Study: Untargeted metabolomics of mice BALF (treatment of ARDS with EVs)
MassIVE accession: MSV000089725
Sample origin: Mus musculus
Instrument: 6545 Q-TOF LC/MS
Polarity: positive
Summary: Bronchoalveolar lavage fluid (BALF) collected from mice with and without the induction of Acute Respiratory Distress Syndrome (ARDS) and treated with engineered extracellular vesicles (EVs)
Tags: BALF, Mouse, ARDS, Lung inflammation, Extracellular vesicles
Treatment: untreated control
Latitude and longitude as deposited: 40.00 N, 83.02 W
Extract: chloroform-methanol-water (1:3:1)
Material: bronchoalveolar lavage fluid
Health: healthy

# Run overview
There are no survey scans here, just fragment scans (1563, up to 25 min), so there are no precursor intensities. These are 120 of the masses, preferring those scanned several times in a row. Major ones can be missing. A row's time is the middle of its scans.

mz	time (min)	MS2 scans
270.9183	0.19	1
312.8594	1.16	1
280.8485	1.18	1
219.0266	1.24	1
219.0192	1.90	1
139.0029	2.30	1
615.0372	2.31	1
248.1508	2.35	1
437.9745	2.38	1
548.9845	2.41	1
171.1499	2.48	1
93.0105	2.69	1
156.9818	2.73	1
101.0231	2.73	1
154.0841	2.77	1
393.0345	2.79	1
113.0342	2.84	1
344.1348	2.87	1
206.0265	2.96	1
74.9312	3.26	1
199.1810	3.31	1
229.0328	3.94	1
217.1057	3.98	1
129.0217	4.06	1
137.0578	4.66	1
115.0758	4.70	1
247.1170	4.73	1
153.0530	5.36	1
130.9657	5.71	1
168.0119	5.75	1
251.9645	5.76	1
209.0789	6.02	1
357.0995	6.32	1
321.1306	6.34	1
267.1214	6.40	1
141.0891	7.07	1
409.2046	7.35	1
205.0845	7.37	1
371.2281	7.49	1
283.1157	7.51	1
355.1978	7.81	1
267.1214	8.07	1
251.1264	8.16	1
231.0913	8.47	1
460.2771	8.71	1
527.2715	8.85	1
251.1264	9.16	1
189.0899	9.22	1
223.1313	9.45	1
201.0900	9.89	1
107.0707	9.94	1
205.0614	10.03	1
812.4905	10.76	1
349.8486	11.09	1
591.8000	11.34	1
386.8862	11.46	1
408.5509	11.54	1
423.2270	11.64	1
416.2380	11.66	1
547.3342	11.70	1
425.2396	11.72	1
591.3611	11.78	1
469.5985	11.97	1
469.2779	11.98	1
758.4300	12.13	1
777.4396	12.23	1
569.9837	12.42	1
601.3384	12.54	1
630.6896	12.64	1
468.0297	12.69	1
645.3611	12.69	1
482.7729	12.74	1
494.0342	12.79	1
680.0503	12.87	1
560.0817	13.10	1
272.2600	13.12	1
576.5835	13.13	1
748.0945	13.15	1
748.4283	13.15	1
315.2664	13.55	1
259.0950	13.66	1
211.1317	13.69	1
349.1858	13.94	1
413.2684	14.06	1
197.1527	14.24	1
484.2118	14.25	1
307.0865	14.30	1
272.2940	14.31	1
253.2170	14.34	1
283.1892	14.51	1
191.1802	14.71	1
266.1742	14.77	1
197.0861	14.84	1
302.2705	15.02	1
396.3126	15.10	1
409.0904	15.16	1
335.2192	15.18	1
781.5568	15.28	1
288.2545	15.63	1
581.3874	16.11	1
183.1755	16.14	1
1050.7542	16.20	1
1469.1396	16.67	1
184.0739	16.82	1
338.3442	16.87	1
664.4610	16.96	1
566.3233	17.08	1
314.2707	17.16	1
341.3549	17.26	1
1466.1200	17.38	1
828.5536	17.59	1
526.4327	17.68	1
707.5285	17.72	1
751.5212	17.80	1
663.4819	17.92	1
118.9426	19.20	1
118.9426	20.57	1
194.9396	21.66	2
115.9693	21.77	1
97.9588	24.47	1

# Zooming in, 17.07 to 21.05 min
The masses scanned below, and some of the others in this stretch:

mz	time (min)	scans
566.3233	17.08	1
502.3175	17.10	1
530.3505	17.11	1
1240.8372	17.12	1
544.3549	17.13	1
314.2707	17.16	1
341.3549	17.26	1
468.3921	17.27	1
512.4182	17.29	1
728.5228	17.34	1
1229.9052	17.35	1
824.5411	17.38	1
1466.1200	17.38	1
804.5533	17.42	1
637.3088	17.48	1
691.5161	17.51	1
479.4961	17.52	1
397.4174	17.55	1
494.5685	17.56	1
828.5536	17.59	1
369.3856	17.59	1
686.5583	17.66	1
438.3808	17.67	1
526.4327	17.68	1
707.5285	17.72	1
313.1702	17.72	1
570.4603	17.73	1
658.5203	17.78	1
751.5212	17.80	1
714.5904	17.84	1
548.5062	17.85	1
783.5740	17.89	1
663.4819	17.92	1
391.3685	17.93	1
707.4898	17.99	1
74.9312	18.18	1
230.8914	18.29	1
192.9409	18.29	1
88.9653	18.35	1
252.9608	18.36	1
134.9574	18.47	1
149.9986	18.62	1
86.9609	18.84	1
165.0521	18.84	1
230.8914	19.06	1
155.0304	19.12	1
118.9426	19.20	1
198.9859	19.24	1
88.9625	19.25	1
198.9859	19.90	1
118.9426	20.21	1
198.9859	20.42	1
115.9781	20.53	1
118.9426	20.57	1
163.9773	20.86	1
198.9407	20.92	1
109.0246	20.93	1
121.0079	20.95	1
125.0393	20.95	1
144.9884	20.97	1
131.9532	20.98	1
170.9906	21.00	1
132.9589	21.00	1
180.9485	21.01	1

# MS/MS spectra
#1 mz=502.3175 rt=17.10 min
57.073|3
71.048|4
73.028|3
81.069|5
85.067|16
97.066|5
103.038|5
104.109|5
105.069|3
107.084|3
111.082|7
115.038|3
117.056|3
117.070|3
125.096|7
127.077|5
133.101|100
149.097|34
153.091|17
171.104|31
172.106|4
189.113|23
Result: Composition C29H44NO6+; not identified further. Class: Benzene and substituted derivatives.
Peak formulas, by exact mass: 97.066: C6H9O+; 103.038: C4H7O3+; 125.096: C8H13O+; 133.101: C10H13+; 149.097: C10H13O+; 153.091: C9H13O2+; 171.104: C12H13N+•; 189.113: C9H17O4+

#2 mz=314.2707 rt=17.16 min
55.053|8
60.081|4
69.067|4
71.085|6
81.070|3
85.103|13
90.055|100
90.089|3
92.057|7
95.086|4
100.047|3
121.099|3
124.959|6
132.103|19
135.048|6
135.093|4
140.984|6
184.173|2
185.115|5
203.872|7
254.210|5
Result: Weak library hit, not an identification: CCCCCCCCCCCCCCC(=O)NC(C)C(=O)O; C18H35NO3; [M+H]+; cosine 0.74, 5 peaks. Tentative formulas, best first: C18H36NO3+ 0.31.

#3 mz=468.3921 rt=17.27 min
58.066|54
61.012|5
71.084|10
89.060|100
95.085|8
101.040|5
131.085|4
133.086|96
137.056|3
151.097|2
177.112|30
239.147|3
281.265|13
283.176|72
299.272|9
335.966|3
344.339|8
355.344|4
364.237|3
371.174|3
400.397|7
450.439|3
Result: Composition C24H54NO7+; not identified further. Class: Organooxygen compounds.
Peak formulas, by exact mass: 95.085: C7H11+; 283.176: C12H27O7+

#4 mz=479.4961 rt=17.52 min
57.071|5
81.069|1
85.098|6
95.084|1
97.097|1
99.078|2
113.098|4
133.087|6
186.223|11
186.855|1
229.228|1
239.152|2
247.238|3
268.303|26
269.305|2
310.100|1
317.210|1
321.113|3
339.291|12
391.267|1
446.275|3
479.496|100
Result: Ion formula probably C31H63N2O+. This scan alone may not settle the call.

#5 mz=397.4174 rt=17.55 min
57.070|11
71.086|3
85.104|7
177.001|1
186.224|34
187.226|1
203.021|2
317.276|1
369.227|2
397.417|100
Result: Unknown.

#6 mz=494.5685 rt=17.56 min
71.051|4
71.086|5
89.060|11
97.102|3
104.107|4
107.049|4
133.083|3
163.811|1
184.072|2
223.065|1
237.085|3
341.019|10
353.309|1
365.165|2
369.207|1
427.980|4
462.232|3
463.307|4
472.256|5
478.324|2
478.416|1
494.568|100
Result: No confident match or formula.

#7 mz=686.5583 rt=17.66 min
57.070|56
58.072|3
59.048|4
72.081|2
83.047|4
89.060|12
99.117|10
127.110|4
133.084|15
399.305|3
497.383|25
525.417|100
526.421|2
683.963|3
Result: C39H76NO8+; most likely C39H72O8 as [M+NH4]+. No structure assigned.
Peak formulas, by exact mass: 57.070: C4H9+; 99.117: C7H15+; 497.383: C29H53O6+; 525.417: C31H57O6+
Chance of each structure for C39H72O8 [M+NH4]+: CCCCCCCCCC(=O)OCC(COC(=O)C(CC)CCCC)(COC(=O)C(CC)CCCC)COC(=O)C(CC)CCCC (in silico) 13%; other 87%

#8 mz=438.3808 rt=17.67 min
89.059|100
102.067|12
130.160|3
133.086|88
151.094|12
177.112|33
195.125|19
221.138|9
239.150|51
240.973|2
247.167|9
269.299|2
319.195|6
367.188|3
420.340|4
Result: C23H52NO6+; most likely C23H48O6 as [M+NH4]+. No structure assigned. Class: Organooxygen compounds.
Peak formulas, by exact mass: 239.150: C10H23O6+
Chance of each structure for C23H48O6 [M+NH4]+: 2-[2-[2-[2-(2-tridecoxyethoxy)ethoxy]ethoxy]ethoxy]ethanol, CCCCCCCCCCCCCOCCOCCOCCOCCOCCO 14%; CCCCCCCCCCCC(C)OCCOCCOCCOCCOCCO (in silico) 9%; CCCCCCCC(CCCCC)OCCOCCOCCOCCOCCO 3%; other 74%

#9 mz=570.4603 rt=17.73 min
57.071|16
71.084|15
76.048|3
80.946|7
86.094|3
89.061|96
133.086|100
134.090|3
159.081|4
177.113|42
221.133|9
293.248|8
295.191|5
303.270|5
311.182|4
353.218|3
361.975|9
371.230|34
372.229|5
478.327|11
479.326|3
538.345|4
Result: C29H64NO9+; most likely C29H60O9 as [M+NH4]+. No structure assigned. Class: Organooxygen compounds.
Peak formulas, by exact mass: 57.071: C4H9+; 89.061: C4H9O2+; 133.086: C6H13O3+; 177.113: C8H17O4+; 221.133: C17H17+; 293.248: C19H33O2+; 295.191: C17H27O4+; 303.270: C21H35O+; 371.230: C16H35O9+
Chance of each structure for C29H60O9 [M+NH4]+: CCCCCCCCCCCC(C)OCCOCCOCCOCCOCCOCCOCCOCCO 26%; CCCCCCCCCCCCCOCCOCCOCCOCCOCCOCCOCCOCCO 14%; CCCCCCCCCCC(CC)OCCOCCOCCOCCOCCOCCOCCOCCO (in silico) 4%; CCCCCCC(CCCCCC)OCCOCCOCCOCCOCCOCCOCCOCCO (in silico) 3%; other 53%

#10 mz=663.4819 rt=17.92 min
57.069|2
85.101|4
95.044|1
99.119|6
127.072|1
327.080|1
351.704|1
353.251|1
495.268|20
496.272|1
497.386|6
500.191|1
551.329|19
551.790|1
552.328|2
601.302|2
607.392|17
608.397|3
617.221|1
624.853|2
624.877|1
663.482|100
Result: No annotation.

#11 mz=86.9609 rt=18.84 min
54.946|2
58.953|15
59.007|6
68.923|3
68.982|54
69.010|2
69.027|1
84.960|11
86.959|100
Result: Likely inorganic or metal-containing ion.

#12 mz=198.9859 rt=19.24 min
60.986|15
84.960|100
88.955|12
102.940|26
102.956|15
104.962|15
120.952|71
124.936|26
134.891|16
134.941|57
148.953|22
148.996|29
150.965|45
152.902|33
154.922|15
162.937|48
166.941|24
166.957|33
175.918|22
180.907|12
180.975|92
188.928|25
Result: Likely inorganic or metal-containing ion.

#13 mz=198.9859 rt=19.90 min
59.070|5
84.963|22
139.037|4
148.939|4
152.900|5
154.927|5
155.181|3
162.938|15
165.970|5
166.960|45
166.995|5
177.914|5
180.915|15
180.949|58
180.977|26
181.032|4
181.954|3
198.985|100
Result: Likely inorganic or metal-containing ion.

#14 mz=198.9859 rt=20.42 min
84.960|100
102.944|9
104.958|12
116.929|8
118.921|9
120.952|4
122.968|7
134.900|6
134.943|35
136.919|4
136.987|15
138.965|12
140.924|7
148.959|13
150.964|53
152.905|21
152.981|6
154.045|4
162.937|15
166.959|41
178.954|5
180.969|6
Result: Likely inorganic or metal-containing ion.

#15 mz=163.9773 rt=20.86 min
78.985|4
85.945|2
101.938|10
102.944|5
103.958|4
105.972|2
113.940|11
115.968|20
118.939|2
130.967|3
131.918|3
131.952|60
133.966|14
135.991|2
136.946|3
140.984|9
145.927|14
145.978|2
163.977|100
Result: Likely inorganic or metal-containing ion.

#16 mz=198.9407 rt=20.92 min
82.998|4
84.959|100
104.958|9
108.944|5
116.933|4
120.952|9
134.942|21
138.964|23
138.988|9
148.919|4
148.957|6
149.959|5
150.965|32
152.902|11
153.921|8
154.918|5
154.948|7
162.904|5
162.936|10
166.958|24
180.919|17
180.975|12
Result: Likely inorganic or metal-containing ion.

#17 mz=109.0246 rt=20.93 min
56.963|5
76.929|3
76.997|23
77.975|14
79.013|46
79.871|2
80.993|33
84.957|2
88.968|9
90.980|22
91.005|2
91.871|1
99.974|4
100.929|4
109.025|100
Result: Precursor loses C2H4 to 80.993, CH2O to 79.013, CH4O to 76.997.

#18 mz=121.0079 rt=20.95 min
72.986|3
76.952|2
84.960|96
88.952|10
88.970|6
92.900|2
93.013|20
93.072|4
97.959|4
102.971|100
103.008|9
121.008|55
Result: Likely inorganic or metal-containing ion.

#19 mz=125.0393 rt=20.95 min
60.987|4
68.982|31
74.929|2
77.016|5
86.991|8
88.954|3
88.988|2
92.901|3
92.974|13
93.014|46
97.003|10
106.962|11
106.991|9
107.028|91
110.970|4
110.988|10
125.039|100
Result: Reads as aluminium adduct ion (AlC2H10O4+).

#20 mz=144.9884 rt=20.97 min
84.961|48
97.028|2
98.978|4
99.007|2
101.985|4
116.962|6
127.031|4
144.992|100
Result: Likely inorganic or metal-containing ion.

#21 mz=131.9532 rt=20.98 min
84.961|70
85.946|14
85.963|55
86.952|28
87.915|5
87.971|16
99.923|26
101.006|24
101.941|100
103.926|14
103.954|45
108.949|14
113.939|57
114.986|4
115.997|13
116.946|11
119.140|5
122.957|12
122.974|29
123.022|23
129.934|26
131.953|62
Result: Likely inorganic or metal-containing ion.

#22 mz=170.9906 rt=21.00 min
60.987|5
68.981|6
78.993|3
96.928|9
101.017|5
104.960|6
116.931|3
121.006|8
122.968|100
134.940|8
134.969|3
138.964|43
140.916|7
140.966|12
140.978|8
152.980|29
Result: Likely inorganic or metal-containing ion.

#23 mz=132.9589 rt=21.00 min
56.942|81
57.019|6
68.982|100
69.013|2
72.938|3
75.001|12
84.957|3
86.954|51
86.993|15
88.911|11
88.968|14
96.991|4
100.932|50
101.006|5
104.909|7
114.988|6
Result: Likely inorganic or metal-containing ion.

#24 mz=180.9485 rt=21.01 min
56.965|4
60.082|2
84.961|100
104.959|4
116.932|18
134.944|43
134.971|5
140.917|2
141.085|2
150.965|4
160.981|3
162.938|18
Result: Likely inorganic or metal-containing ion.

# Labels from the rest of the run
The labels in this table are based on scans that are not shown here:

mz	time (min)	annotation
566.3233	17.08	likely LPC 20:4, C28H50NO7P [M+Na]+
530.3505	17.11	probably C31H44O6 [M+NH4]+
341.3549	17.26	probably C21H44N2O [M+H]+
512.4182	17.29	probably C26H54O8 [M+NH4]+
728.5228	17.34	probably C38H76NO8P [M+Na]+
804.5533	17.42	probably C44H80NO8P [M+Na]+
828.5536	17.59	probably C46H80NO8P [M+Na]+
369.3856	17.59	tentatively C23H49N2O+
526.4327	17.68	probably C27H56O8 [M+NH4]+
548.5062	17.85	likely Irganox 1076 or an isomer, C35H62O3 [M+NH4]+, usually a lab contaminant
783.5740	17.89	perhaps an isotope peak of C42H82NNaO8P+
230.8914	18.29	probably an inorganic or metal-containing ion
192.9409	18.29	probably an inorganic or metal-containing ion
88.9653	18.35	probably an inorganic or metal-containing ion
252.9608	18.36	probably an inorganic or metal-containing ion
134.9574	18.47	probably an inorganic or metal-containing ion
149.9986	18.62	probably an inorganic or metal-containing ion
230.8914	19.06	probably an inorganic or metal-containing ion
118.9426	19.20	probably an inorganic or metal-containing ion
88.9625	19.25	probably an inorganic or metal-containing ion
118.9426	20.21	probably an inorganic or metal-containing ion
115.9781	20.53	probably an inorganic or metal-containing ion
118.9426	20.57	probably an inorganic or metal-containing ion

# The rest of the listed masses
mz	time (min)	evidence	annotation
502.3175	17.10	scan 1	C29H44NO6+
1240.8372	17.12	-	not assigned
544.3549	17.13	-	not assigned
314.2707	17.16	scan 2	not assigned
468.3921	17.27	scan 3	C24H54NO7+
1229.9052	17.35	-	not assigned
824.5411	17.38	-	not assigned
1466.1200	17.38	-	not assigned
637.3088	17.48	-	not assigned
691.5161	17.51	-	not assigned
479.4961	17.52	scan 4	tentatively C31H63N2O+
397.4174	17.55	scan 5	not assigned
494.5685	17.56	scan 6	not assigned
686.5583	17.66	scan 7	probably C39H72O8 [M+NH4]+
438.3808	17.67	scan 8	probably C23H48O6 [M+NH4]+
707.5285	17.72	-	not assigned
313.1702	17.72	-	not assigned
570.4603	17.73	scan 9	probably C29H60O9 [M+NH4]+
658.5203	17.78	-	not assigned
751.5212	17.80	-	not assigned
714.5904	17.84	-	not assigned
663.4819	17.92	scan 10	not assigned
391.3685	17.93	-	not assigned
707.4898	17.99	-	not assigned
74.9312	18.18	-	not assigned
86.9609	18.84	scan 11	probably an inorganic or metal-containing ion
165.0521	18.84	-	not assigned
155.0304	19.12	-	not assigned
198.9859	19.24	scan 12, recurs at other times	probably an inorganic or metal-containing ion (perhaps background, or a peak's tail)
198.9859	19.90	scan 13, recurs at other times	probably an inorganic or metal-containing ion (perhaps background, or a peak's tail)
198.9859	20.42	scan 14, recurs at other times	probably an inorganic or metal-containing ion (perhaps background, or a peak's tail)
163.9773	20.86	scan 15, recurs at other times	probably an inorganic or metal-containing ion (perhaps background, or a peak's tail)
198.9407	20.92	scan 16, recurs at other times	probably an inorganic or metal-containing ion (perhaps background, or a peak's tail)
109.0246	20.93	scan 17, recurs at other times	not assigned (perhaps background, or a peak's tail)
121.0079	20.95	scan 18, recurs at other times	probably an inorganic or metal-containing ion (perhaps background, or a peak's tail)
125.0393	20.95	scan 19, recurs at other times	probably an aluminium adduct ion (perhaps background, or a peak's tail)
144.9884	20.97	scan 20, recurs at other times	probably an inorganic or metal-containing ion (perhaps background, or a peak's tail)
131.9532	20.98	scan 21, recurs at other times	probably an inorganic or metal-containing ion (perhaps background, or a peak's tail)
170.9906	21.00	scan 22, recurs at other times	probably an inorganic or metal-containing ion (perhaps background, or a peak's tail)
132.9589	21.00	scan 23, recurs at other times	probably an inorganic or metal-containing ion (perhaps background, or a peak's tail)
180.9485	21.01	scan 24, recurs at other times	probably an inorganic or metal-containing ion (perhaps background, or a peak's tail)